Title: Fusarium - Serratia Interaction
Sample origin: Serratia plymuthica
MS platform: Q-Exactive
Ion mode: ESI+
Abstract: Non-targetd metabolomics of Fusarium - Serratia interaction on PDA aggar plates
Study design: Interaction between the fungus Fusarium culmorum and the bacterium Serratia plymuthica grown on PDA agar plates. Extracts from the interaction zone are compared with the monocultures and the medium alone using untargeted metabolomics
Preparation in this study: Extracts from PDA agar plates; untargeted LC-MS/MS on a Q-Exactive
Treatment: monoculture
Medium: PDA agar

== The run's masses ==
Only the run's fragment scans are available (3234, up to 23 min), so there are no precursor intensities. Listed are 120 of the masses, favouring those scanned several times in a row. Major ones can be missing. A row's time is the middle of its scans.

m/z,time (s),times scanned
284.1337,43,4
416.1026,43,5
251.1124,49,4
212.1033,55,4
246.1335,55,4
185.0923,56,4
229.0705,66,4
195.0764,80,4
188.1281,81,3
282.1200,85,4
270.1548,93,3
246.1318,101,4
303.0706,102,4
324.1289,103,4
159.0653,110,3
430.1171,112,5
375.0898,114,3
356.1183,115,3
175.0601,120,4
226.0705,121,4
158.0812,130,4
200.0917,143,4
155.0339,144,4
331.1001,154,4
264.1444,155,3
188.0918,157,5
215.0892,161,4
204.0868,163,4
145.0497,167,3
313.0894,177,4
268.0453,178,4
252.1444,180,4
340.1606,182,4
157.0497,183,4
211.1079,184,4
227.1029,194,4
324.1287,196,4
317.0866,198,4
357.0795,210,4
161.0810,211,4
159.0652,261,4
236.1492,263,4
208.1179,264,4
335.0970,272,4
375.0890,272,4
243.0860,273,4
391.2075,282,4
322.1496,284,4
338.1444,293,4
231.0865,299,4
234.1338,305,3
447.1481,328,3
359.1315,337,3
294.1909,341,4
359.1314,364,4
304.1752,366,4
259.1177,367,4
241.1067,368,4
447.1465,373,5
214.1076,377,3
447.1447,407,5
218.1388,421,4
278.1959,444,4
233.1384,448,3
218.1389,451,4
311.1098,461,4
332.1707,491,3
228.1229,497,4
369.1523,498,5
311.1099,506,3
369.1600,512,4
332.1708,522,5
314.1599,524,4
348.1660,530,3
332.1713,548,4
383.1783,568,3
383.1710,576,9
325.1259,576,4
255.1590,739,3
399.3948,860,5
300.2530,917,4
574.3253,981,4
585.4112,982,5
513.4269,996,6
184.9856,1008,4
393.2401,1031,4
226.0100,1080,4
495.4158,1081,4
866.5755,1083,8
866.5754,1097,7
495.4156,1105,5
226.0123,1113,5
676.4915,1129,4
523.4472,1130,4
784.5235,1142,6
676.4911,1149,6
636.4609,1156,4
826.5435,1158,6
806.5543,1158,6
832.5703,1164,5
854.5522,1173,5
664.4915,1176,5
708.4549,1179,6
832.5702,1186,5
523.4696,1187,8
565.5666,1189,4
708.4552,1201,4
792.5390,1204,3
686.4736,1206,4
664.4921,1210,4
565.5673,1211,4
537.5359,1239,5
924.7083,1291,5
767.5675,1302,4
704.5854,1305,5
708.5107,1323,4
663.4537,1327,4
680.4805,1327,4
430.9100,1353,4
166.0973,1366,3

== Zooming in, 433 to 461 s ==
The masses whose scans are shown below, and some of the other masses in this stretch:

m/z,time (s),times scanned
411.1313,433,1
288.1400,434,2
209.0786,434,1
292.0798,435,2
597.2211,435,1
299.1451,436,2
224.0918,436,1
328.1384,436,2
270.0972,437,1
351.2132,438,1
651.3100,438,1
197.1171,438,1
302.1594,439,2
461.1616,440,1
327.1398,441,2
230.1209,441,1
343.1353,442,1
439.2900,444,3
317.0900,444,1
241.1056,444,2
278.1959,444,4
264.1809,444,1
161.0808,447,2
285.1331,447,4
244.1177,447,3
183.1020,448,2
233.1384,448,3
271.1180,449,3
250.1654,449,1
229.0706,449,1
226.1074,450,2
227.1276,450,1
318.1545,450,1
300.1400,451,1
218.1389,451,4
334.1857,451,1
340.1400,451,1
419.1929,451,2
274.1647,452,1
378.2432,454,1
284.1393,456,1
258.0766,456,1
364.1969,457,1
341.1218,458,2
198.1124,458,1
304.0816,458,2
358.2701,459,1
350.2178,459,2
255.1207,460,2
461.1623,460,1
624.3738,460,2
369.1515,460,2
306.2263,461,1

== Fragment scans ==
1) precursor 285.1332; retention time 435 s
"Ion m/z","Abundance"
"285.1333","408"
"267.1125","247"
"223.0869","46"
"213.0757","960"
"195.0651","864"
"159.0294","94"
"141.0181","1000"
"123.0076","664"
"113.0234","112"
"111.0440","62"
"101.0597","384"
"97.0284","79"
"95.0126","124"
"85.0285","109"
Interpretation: Best ion formula, uncertain: C14H21O6+.
Peak assignments: 85.0285 C4H5O2+; 95.0126 C5H3O2+; 97.0284 C5H5O2+; 101.0597 C5H9O2+; 111.0440 C6H7O2+; 113.0234 C5H5O3+; 141.0181 C6H5O4+; 159.0294 C6H7O5+; 195.0651 C10H11O4+; 213.0757 C10H13O5+; 285.1333 C14H21O6+ (precursor)

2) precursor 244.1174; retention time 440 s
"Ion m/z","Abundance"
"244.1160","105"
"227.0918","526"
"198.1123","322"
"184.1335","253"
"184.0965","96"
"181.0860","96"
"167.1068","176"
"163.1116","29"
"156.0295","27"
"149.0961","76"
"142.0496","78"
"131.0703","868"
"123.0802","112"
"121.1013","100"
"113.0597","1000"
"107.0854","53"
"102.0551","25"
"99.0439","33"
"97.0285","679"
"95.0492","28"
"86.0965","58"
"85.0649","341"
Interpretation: Composition C11H18NO5+; not identified further.
Peak assignments: 85.0649 C5H9O+; 97.0285 C5H5O2+; 107.0854 C8H11+; 113.0597 C6H9O2+; 121.1013 C9H13+; 123.0802 C8H11O+; 131.0703 C6H11O3+; 149.0961 C10H13O+; 167.1068 C10H15O2+; 181.0860 C10H13O3+; 184.0965 C9H14NO3+; 198.1123 C10H16NO3+; 227.0918 C11H15O5+; 244.1160 C11H18NO5+ (precursor)

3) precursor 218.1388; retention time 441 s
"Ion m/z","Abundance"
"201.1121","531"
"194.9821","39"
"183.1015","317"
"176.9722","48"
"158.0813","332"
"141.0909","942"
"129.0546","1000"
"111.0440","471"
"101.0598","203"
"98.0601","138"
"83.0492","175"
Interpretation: Composition C10H20NO4+; not identified further.
Peak assignments: 83.0492 C5H7O+; 101.0598 C5H9O2+; 111.0440 C6H7O2+; 129.0546 C6H9O3+; 141.0909 C8H13O2+; 158.0813 C7H12NO3+; 183.1015 C10H15O3+; 201.1121 C10H17O4+

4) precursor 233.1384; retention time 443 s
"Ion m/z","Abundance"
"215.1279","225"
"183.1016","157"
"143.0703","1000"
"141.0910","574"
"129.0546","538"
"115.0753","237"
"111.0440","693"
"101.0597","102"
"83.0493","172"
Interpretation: Ion C11H21O5+, likely [M+H]+ of C11H20O5; structure open.
Peak assignments: 83.0493 C5H7O+; 101.0597 C5H9O2+; 111.0440 C6H7O2+; 115.0753 C6H11O2+; 129.0546 C6H9O3+; 141.0910 C8H13O2+; 143.0703 C7H11O3+; 183.1016 C10H15O3+; 215.1279 C11H19O4+

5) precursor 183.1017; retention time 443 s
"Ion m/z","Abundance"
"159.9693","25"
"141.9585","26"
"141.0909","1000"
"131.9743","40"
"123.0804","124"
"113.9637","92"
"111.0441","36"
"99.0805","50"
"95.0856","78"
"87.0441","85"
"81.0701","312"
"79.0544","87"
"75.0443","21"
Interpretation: Ion C10H15O3+, likely [M+H]+ of C10H14O3; structure open.
Peak assignments: 79.0544 C6H7+; 81.0701 C6H9+; 87.0441 C4H7O2+; 95.0856 C7H11+; 99.0805 C6H11O+; 123.0804 C8H11O+; 141.0909 C8H13O2+

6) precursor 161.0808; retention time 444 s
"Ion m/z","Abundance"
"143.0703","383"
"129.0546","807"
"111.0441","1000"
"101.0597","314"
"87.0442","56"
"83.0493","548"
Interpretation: Ion C7H13O4+, likely [M+H]+ of C7H12O4; structure open.
Peak assignments: 83.0493 C5H7O+; 87.0442 C4H7O2+; 101.0597 C5H9O2+; 111.0441 C6H7O2+; 129.0546 C6H9O3+; 143.0703 C7H11O3+
Chance of each structure for C7H12O4 [M+H]+: Methyl hexanedioate, COC(=O)CCCCC(=O)O (0.13); pimelic acid, O=C(O)CCCCCC(=O)O (0.05); other (0.82)

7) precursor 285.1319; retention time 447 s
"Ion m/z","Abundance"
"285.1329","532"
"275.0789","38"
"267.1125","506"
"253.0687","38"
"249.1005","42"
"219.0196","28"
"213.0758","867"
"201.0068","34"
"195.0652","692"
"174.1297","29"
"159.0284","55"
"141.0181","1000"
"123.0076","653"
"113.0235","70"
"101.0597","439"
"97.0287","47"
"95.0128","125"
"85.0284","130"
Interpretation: Best ion formula, uncertain: C14H21O6+.
Peak assignments: 85.0284 C4H5O2+; 95.0128 C5H3O2+; 97.0287 C5H5O2+; 101.0597 C5H9O2+; 113.0235 C5H5O3+; 141.0181 C6H5O4+; 159.0284 C6H7O5+; 195.0652 C10H11O4+; 213.0758 C10H13O5+; 285.1329 C14H21O6+ (precursor)

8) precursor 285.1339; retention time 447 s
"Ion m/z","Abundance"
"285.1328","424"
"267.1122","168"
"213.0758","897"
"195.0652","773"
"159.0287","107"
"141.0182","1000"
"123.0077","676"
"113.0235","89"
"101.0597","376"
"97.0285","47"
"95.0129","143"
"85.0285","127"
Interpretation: Best ion formula, uncertain: C14H21O6+.
Peak assignments: 85.0285 C4H5O2+; 95.0129 C5H3O2+; 97.0285 C5H5O2+; 101.0597 C5H9O2+; 113.0235 C5H5O3+; 141.0182 C6H5O4+; 159.0287 C6H7O5+; 195.0652 C10H11O4+; 213.0758 C10H13O5+; 285.1328 C14H21O6+ (precursor)

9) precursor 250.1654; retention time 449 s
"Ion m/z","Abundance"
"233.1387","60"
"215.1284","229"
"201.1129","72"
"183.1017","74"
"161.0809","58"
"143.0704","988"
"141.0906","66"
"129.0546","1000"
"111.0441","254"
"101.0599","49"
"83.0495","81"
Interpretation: Appears at about the same time as scan 4, and together they fit one molecule, C11H20O5, as [M+H]+ there and [M+NH4]+ here. The ion is then C11H24NO5+.
Peak assignments: 83.0495 C5H7O+; 101.0599 C5H9O2+; 111.0441 C6H7O2+; 129.0546 C6H9O3+; 141.0906 C8H13O2+; 161.0809 C7H13O4+; 183.1017 C10H15O3+; 201.1129 C10H17O4+; 215.1284 C11H19O4+; 233.1387 C11H21O5+

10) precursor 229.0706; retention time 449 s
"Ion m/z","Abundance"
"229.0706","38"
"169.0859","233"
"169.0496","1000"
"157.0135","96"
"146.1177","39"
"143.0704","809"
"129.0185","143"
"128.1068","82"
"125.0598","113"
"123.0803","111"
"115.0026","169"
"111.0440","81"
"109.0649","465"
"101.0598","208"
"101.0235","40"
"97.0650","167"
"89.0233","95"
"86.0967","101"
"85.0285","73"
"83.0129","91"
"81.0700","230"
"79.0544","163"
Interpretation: Losses from the precursor: C2H4O2 to 169.0496, C3H2O3 to 143.0704. Small ions: 157.0135 C6H5O5+, 143.0704 C7H11O3+, 125.0598 C7H9O2+, 115.0026 C4H3O4+, 109.0649 C7H9O+, 101.0598 C5H9O2+, 97.0650 C6H9O+, 89.0233 C3H5O3+, 85.0285 C4H5O2+, 83.0129 C4H3O2+, 81.0700 C6H9+, 79.0544 C6H7+.

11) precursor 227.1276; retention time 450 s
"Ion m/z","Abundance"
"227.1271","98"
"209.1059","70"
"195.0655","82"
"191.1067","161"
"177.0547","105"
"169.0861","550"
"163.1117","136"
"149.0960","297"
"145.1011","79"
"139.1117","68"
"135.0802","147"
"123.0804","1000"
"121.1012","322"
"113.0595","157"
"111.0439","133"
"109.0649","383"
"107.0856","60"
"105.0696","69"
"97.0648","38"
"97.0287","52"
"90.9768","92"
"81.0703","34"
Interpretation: Ion C12H19O4+, likely [M+H]+ of C12H18O4; structure open.
Peak assignments: 97.0287 C5H5O2+; 105.0696 C8H9+; 107.0856 C8H11+; 109.0649 C7H9O+; 111.0439 C6H7O2+; 113.0595 C6H9O2+; 121.1012 C9H13+; 123.0804 C8H11O+; 135.0802 C9H11O+; 139.1117 C9H15O+; 145.1011 C11H13+; 149.0960 C10H13O+; 163.1117 C11H15O+; 169.0861 C9H13O3+; 191.1067 C12H15O2+; 227.1271 C12H19O4+ (precursor)

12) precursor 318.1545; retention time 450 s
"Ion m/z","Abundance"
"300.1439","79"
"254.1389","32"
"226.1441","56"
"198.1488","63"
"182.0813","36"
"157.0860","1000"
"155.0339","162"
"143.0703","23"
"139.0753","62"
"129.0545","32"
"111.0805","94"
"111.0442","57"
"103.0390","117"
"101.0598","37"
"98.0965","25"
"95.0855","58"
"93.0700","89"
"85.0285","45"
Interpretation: Composition C14H24NO7+; not identified further.
Peak assignments: 85.0285 C4H5O2+; 93.0700 C7H9+; 95.0855 C7H11+; 103.0390 C4H7O3+; 111.0442 C6H7O2+; 111.0805 C7H11O+; 139.0753 C8H11O2+; 155.0339 C7H7O4+; 157.0860 C8H13O3+; 198.1488 C11H20NO2+; 226.1441 C12H20NO3+; 300.1439 C14H22NO6+

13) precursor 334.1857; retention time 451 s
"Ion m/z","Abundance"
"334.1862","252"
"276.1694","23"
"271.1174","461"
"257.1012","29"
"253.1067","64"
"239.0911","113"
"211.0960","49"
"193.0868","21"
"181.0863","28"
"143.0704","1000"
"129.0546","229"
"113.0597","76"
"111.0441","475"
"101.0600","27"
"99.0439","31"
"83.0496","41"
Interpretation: Ion C15H28NO7+, likely [M+NH4]+ of C15H24O7; structure open.
Peak assignments: 83.0496 C5H7O+; 111.0441 C6H7O2+; 113.0597 C6H9O2+; 129.0546 C6H9O3+; 143.0704 C7H11O3+; 239.0911 C12H15O5+; 253.1067 C13H17O5+; 271.1174 C13H19O6+; 334.1862 C15H28NO7+ (precursor)

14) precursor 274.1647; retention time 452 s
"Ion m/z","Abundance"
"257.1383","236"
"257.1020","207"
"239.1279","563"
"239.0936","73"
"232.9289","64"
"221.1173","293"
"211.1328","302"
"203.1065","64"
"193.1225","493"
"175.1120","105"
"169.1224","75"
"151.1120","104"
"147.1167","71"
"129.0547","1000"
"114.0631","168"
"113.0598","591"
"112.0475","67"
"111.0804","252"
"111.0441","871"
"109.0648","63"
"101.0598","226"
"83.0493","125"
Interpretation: Best ion formula, uncertain: C13H24NO5+.
Peak assignments: 83.0493 C5H7O+; 101.0598 C5H9O2+; 109.0648 C7H9O+; 111.0441 C6H7O2+; 111.0804 C7H11O+; 113.0598 C6H9O2+; 129.0547 C6H9O3+; 147.1167 C11H15+; 151.1120 C10H15O+; 169.1224 C10H17O2+; 175.1120 C12H15O+; 193.1225 C12H17O2+; 203.1065 C13H15O2+; 211.1328 C12H19O3+; 221.1173 C13H17O3+; 239.1279 C13H19O4+; 257.1383 C13H21O5+

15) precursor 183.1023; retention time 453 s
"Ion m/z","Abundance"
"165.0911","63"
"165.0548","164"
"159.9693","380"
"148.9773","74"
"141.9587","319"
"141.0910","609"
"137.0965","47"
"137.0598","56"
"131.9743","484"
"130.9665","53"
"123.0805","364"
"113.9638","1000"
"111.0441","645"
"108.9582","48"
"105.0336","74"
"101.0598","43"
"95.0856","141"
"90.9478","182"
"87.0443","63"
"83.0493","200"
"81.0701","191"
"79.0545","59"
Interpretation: Composition C10H15O3+; not identified further. Some main peaks are unassigned, so the spectrum may be mixed.

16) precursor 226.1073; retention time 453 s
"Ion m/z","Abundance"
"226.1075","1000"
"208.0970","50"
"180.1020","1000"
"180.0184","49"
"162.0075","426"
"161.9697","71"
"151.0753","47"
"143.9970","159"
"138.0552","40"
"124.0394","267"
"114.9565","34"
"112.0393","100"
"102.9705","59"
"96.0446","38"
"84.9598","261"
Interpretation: Ion C11H16NO4+, likely [M+H]+ of C11H15NO4; structure open. Likely class: Carboxylic acids and derivatives.
Peak assignments: 112.0393 C5H6NO2+; 124.0394 C6H6NO2+; 151.0753 C9H11O2+; 180.1020 C10H14NO2+; 208.0970 C11H14NO3+; 226.1075 C11H16NO4+ (precursor)
Chance of each structure for C11H15NO4 [M+H]+: CC(C)CC(C(=O)O)N(C=O)c1ccco1 (in silico) (0.15); other (0.85)

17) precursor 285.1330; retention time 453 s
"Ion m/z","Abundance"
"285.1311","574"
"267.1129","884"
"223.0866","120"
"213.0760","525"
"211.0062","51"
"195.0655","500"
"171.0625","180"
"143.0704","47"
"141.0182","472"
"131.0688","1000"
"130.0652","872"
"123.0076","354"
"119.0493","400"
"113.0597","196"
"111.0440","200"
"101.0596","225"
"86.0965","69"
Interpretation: Small ions: 130.0652 C9H8N+, 86.0965 C5H12N+. Commonly read as 130.0652 (indole methylene), though other structures fit.

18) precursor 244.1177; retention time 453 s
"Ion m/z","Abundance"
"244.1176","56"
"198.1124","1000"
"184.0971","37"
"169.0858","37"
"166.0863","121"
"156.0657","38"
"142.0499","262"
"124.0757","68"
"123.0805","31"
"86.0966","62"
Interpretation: Composition C11H18NO5+; not identified further.
Peak assignments: 86.0966 C5H12N+; 124.0757 C7H10NO+; 142.0499 C6H8NO3+; 166.0863 C9H12NO2+; 198.1124 C10H16NO3+; 244.1176 C11H18NO5+ (precursor)
Chance of each structure for C11H19NO6 [M+H-H2O]+: Leucinopine, CC(C)CC(NC(CCC(=O)O)C(=O)O)C(=O)O (0.19); other (0.81)

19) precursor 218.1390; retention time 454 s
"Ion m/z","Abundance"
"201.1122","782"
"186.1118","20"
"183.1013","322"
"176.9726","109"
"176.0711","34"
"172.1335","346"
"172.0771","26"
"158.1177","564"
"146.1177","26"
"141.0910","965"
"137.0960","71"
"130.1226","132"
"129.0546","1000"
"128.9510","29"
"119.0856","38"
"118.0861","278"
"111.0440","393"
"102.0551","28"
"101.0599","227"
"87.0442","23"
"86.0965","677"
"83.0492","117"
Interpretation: Composition C10H20NO4+; not identified further. Likely class: Carboxylic acids and derivatives.
Peak assignments: 83.0492 C5H7O+; 86.0965 C5H12N+; 101.0599 C5H9O2+; 111.0440 C6H7O2+; 118.0861 C5H12NO2+; 129.0546 C6H9O3+; 130.1226 C7H16NO+; 137.0960 C9H13O+; 141.0910 C8H13O2+; 158.1177 C8H16NO2+; 172.1335 C9H18NO2+; 183.1013 C10H15O3+; 201.1122 C10H17O4+

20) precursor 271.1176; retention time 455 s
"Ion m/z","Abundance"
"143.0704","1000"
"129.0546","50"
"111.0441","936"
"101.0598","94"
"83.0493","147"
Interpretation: Best ion formula, uncertain: C13H19O6+.
Peak assignments: 83.0493 C5H7O+; 101.0598 C5H9O2+; 111.0441 C6H7O2+; 129.0546 C6H9O3+; 143.0704 C7H11O3+

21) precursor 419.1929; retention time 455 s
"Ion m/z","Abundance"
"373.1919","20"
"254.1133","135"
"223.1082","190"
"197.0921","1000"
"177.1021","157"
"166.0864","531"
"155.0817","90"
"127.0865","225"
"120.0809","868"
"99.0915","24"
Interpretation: Ion C20H27N4O6+, likely [M+H]+ of C20H26N4O6; structure open.
Peak assignments: 120.0809 C8H10N+; 127.0865 C6H11N2O+; 155.0817 C7H11N2O2+; 166.0864 C9H12NO2+; 177.1021 C10H13N2O+; 197.0921 C9H13N2O3+; 223.1082 C11H15N2O3+; 254.1133 C11H16N3O4+

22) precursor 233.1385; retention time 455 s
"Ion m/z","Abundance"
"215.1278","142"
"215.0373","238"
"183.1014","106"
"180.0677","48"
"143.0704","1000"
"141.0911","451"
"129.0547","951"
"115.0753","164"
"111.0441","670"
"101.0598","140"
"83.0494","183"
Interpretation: Ion C11H21O5+, likely [M+H]+ of C11H20O5; structure open.
Peak assignments: 83.0494 C5H7O+; 101.0598 C5H9O2+; 111.0441 C6H7O2+; 115.0753 C6H11O2+; 129.0547 C6H9O3+; 141.0911 C8H13O2+; 143.0704 C7H11O3+; 183.1014 C10H15O3+; 215.1278 C11H19O4+

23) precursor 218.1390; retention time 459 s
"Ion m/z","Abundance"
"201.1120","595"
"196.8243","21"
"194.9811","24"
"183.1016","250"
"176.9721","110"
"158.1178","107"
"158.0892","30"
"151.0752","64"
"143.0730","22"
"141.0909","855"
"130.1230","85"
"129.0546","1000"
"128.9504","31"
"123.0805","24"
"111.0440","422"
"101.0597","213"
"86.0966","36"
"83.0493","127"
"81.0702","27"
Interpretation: Composition C10H20NO4+; not identified further.
Peak assignments: 83.0493 C5H7O+; 101.0597 C5H9O2+; 111.0440 C6H7O2+; 129.0546 C6H9O3+; 141.0909 C8H13O2+; 151.0752 C9H11O2+; 158.1178 C8H16NO2+; 183.1016 C10H15O3+; 201.1120 C10H17O4+

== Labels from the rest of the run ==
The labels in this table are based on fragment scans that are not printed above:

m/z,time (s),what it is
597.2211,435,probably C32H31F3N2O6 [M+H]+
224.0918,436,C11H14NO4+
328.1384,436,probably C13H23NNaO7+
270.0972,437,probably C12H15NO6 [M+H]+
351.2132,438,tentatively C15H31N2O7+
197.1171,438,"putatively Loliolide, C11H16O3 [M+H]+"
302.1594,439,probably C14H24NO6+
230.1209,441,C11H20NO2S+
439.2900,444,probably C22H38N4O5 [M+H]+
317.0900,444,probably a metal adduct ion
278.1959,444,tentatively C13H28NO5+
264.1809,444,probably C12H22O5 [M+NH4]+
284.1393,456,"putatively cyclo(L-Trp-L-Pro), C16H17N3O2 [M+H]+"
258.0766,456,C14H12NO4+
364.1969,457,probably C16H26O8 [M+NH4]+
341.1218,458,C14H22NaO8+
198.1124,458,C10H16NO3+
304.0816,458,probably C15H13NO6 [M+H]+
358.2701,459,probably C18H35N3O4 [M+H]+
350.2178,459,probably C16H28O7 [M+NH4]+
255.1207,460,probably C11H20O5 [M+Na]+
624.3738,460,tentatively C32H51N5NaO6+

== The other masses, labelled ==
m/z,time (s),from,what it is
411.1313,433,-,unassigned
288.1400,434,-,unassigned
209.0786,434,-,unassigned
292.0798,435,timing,probably [M+Na]+ of the molecule that gives 270.0972 (C12H15NO6)
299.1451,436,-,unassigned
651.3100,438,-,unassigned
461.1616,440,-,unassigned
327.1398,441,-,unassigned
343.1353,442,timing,probably [2M+Na]+ of the molecule that gives 161.0808 (C7H12O4)
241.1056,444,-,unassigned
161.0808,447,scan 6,probably C7H12O4 [M+H]+
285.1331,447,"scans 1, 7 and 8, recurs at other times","tentatively C14H21O6+ (perhaps background, or a peak's tail)"
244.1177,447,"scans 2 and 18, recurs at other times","C11H18NO5+ (perhaps background, or a peak's tail)"
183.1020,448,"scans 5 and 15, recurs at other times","probably C10H14O3 [M+H]+ (perhaps background, or a peak's tail)"
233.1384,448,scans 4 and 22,probably C11H20O5 [M+H]+
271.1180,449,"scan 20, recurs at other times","tentatively C13H19O6+ (perhaps background, or a peak's tail)"
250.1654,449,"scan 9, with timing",probably [M+NH4]+ of the molecule that gives 233.1384 (C11H20O5)
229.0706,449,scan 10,unassigned
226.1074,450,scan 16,probably C11H15NO4 [M+H]+
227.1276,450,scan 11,probably C12H18O4 [M+H]+
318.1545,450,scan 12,C14H24NO7+
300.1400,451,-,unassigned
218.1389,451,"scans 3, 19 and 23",C10H20NO4+
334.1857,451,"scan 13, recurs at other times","probably C15H24O7 [M+NH4]+ (perhaps background, or a peak's tail)"
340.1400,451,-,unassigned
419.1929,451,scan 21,probably C20H26N4O6 [M+H]+
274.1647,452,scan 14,tentatively C13H24NO5+
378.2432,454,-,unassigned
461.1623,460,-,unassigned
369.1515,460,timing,probably [M+Na]+ of the molecule that gives 364.1969 (C16H26O8)
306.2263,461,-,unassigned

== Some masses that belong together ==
- At 437 s, 2 masses probably come from one molecule, C12H15NO6: 270.0972 [M+H]+ and 292.0798 [M+Na]+.
- At 447 s, 2 masses probably come from one molecule, C7H12O4: 161.0808 [M+H]+ and 343.1353 [2M+Na]+.
- At 448 s, 2 masses probably come from one molecule, C11H20O5: 233.1384 [M+H]+ and 250.1654 [M+NH4]+.
- At 457 s, 2 masses probably come from one molecule, C16H26O8: 364.1969 [M+NH4]+ and 369.1515 [M+Na]+.